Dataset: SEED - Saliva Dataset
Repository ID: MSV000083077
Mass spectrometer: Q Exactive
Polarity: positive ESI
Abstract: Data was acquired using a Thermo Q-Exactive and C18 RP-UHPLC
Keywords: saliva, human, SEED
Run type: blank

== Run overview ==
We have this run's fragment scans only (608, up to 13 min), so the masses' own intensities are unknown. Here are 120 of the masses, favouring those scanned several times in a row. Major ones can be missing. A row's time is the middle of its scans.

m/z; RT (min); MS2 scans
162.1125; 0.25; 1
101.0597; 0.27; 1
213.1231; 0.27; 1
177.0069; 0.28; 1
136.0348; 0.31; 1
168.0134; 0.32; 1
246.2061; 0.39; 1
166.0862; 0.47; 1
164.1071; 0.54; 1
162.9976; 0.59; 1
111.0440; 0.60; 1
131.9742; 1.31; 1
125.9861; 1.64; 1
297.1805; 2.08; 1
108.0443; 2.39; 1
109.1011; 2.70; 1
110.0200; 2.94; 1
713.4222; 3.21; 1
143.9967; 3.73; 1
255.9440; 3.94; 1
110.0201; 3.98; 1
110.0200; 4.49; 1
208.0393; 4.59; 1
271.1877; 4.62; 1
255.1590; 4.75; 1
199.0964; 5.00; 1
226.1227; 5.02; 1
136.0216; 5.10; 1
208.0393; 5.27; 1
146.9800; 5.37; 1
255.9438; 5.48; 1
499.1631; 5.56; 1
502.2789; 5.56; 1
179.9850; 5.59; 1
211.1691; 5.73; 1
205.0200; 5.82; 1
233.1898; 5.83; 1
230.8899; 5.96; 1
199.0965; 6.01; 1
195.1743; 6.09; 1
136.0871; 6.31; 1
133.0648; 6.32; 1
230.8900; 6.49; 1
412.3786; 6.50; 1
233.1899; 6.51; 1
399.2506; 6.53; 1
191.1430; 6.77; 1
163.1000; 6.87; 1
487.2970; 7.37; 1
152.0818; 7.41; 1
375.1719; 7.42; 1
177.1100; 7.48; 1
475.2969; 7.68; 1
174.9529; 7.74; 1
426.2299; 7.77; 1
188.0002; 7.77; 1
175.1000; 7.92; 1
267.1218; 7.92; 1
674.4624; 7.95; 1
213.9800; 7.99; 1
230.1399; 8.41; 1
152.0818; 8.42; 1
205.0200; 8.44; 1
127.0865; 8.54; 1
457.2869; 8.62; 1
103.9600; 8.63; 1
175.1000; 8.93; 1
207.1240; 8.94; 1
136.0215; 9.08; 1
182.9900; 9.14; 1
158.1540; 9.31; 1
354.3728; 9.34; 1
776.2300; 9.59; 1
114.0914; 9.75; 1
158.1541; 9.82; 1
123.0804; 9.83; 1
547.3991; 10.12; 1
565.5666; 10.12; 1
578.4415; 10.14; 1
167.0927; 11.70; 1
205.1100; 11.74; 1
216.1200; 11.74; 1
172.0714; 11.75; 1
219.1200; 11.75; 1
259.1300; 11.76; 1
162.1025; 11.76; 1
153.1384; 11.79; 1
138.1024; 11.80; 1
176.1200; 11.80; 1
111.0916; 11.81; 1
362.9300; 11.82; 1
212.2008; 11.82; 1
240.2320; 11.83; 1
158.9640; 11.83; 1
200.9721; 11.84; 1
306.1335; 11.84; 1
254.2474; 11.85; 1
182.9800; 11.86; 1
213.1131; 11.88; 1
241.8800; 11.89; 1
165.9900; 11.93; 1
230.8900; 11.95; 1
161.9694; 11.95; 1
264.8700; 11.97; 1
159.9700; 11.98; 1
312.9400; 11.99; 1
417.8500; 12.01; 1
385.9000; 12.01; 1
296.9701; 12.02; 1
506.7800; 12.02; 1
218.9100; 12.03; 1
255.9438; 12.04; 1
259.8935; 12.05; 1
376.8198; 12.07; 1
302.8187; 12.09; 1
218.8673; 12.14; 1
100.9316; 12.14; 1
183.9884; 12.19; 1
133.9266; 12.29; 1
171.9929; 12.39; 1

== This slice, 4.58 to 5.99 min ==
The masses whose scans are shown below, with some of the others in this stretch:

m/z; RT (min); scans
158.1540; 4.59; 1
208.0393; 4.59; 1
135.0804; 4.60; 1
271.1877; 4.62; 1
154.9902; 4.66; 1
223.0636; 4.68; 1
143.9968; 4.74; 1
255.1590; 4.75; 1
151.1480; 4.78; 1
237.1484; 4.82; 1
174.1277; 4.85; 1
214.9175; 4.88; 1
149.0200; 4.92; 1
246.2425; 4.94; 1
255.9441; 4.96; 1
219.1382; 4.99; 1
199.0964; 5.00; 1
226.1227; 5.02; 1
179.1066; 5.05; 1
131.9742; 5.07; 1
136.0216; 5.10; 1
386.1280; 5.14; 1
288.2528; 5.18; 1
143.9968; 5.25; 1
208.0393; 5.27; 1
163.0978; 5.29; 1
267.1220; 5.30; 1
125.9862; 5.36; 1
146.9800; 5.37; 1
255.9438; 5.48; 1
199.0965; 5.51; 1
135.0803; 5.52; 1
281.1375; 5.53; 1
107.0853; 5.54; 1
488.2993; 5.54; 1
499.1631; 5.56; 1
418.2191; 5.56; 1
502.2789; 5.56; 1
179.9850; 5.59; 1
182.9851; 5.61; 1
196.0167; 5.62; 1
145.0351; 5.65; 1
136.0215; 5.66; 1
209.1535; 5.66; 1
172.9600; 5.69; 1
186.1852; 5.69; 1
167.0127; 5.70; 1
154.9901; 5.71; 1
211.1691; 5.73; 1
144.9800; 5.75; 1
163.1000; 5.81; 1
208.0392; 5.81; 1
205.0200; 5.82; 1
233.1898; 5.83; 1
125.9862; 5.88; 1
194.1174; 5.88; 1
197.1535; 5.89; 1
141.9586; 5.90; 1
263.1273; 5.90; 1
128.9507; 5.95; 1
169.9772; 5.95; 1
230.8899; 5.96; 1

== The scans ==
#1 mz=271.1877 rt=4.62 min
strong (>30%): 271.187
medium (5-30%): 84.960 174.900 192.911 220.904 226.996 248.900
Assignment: Likely inorganic or metal-containing ion. Confidence 0.80.

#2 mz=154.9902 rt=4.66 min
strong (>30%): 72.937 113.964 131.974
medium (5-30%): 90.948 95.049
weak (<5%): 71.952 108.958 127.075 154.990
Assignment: Likely inorganic or metal-containing ion. Confidence 0.80.

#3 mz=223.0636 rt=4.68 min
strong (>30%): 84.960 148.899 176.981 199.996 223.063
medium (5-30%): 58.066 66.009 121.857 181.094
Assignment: Likely inorganic or metal-containing ion. A better scan would help confirm this. Confidence 0.78.

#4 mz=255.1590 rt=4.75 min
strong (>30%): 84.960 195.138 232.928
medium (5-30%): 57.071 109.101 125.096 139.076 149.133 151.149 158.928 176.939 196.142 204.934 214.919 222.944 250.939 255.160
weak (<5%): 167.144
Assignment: Likely formula C14H22O4 ([M+H]+, ion C14H23O4+). Confidence 0.89.
Fragment ions: m/z 57.071 C4H9+ loss of C10H14O4; m/z 109.101 C8H13+ loss of C6H10O4; m/z 125.096 C8H13O+ loss of C6H10O3; m/z 139.076 C8H11O2+ loss of C6H12O2; m/z 149.133 C11H17+ loss of C3H6O4; m/z 151.149 C11H19+ loss of C3H4O4; m/z 167.144 C11H19O+ loss of C3H4O3; m/z 195.138 C12H19O2+ loss of C2H4O2; m/z 255.160 C14H23O4+ precursor

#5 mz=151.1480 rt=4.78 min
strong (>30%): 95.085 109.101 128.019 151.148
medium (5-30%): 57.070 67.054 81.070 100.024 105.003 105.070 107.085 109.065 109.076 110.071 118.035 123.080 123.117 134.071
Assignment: The ion is C11H19+. A better scan would help confirm this. Confidence 0.98.
Fragment ions: m/z 57.070 C4H9+ loss of C7H10; m/z 67.054 C5H7+ loss of C6H12; m/z 81.070 C6H9+ loss of C5H10; m/z 95.085 C7H11+ loss of C4H8; m/z 107.085 C8H11+ loss of C3H8; m/z 109.101 C8H13+ loss of C3H6; m/z 123.117 C9H15+ loss of C2H4; m/z 151.148 C11H19+ precursor

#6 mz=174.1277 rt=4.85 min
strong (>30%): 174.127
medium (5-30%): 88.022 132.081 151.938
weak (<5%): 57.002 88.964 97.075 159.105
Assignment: The ion is C12H16N+.

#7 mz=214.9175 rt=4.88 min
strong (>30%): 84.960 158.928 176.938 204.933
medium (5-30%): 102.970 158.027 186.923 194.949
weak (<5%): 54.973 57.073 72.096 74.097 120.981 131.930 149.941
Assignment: Likely inorganic or metal-containing ion. Confidence 0.80.

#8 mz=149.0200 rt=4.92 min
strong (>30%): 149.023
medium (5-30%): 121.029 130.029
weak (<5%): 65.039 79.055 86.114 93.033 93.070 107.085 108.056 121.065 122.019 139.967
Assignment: Low-mass fragments fit 65.039 C5H5+.

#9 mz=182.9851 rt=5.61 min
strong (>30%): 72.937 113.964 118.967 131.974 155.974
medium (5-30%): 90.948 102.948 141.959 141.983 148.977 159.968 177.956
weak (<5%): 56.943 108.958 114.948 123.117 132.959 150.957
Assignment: Likely inorganic or metal-containing ion. Confidence 0.80.

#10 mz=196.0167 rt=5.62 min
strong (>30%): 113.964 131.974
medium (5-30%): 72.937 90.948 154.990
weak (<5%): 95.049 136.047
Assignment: Likely inorganic or metal-containing ion. Confidence 0.80.

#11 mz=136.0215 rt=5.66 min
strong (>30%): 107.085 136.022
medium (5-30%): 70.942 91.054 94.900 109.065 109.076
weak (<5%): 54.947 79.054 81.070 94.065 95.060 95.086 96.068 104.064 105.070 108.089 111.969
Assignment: Best ion formula, uncertain: C7H6NS+. This spectrum alone may not be enough to confirm it.

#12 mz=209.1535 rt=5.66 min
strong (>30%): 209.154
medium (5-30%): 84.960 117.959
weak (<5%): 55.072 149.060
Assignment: Best ion formula, uncertain: C13H21O2+.

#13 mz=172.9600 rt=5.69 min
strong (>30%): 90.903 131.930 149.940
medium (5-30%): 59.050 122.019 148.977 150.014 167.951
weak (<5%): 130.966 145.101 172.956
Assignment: Likely inorganic or metal-containing ion. Confidence 0.80.

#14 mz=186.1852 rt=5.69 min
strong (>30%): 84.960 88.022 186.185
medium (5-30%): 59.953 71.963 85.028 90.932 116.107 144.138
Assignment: Likely formula C11H23NO ([M+H]+, ion C11H24NO+).

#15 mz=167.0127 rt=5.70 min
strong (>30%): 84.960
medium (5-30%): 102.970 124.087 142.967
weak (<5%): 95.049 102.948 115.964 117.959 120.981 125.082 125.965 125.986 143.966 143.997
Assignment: Likely inorganic or metal-containing ion. Confidence 0.80.

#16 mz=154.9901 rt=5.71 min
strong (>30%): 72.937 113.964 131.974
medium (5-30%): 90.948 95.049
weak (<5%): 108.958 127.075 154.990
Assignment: Likely inorganic or metal-containing ion. Confidence 0.80.

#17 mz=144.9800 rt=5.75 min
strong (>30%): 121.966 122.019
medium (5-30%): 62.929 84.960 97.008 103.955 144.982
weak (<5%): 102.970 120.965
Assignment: Likely inorganic or metal-containing ion. Confidence 0.80.

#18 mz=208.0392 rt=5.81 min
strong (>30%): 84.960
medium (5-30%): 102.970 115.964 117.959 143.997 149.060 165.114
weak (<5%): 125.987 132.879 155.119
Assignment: Likely inorganic or metal-containing ion. Confidence 0.80.

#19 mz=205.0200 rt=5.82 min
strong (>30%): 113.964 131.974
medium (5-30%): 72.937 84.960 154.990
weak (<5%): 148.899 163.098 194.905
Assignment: Likely inorganic or metal-containing ion. Confidence 0.80.

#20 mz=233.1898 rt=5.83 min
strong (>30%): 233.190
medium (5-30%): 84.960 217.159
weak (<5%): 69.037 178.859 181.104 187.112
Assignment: Likely formula C16H24O ([M+H]+, ion C16H25O+).

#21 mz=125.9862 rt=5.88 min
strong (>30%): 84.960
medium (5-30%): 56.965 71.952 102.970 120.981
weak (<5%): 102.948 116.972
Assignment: Likely inorganic or metal-containing ion. Confidence 0.80.

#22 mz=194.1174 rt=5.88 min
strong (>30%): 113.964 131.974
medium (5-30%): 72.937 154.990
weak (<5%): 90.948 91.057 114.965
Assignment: The ion is C11H16NO2+. A better scan would help confirm this. Much of the strong signal is not assigned to this ion.

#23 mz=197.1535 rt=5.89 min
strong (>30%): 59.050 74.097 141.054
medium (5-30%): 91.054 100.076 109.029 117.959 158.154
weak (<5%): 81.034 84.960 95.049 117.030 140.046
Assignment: Best ion formula, uncertain: C12H21O2+. Much of the strong signal is not assigned to this ion.

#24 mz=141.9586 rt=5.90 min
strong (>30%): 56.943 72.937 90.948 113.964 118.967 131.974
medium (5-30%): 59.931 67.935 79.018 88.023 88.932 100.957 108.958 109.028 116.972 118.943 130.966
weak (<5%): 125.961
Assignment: Likely inorganic or metal-containing ion. Confidence 0.80.

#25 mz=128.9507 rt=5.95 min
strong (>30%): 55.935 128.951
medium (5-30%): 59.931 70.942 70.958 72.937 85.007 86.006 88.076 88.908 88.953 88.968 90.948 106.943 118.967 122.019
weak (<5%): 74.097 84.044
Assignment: Likely inorganic or metal-containing ion. Confidence 0.80.

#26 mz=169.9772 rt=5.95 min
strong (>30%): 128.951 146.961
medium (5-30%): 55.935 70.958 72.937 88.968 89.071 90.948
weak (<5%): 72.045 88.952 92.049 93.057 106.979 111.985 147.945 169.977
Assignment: Likely inorganic or metal-containing ion. Confidence 0.80.

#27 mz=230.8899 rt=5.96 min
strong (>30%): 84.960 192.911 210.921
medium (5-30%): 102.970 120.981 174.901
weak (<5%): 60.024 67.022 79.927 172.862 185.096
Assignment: Likely inorganic or metal-containing ion. Confidence 0.80.

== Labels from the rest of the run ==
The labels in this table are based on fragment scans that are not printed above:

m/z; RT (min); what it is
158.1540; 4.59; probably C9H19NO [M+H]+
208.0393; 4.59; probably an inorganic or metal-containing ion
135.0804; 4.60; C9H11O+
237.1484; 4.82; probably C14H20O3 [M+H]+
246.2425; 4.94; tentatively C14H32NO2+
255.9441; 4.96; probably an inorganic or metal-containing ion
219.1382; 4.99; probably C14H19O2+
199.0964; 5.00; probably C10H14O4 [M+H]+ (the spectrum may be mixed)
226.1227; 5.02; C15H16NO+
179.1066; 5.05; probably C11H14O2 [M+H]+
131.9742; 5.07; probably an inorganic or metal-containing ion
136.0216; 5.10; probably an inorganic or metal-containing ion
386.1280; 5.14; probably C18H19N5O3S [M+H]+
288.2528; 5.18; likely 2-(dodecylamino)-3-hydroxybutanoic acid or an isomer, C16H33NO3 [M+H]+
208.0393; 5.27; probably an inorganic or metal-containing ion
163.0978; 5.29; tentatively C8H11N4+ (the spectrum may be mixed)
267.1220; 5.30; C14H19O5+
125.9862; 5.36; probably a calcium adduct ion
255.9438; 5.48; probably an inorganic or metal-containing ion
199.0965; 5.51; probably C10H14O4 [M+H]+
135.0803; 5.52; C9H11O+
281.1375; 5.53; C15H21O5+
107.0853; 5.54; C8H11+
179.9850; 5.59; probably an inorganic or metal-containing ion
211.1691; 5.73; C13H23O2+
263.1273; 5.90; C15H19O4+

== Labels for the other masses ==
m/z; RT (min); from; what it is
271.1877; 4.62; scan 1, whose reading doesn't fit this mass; unknown
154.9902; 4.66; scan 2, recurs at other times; probably an inorganic or metal-containing ion (perhaps background, or a peak's tail)
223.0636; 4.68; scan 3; probably an inorganic or metal-containing ion
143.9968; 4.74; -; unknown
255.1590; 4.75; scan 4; probably C14H22O4 [M+H]+
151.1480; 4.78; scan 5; probably C11H19+
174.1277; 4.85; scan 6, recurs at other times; probably C12H16N+ (perhaps background, or a peak's tail)
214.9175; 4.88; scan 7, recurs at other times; probably an inorganic or metal-containing ion (perhaps background, or a peak's tail)
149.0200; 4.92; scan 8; unknown
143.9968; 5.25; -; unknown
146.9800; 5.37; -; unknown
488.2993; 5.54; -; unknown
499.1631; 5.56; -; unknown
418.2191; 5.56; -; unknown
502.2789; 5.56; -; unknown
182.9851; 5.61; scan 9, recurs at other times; probably an inorganic or metal-containing ion (perhaps background, or a peak's tail)
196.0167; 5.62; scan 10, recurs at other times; probably an inorganic or metal-containing ion (perhaps background, or a peak's tail)
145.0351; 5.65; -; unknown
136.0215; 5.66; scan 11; tentatively C7H6NS+
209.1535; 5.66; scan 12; tentatively C13H21O2+
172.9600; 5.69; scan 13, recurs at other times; probably an inorganic or metal-containing ion (perhaps background, or a peak's tail)
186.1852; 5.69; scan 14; probably C11H23NO [M+H]+
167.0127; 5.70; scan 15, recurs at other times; probably an inorganic or metal-containing ion (perhaps background, or a peak's tail)
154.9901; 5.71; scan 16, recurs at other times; probably an inorganic or metal-containing ion (perhaps background, or a peak's tail)
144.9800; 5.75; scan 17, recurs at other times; probably an inorganic or metal-containing ion (perhaps background, or a peak's tail)
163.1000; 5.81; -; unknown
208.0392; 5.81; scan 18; probably an inorganic or metal-containing ion
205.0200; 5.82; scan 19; probably an inorganic or metal-containing ion
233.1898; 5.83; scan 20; probably C16H24O [M+H]+
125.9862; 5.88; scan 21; probably an inorganic or metal-containing ion
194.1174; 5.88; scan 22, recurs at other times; probably C11H16NO2+ (the spectrum may be mixed) (perhaps background, or a peak's tail)
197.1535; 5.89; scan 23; tentatively C12H21O2+ (the spectrum may be mixed)
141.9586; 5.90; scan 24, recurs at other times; probably an inorganic or metal-containing ion (perhaps background, or a peak's tail)
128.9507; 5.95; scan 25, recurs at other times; probably an inorganic or metal-containing ion (perhaps background, or a peak's tail)
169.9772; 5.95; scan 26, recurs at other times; probably an inorganic or metal-containing ion (perhaps background, or a peak's tail)
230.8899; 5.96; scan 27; probably an inorganic or metal-containing ion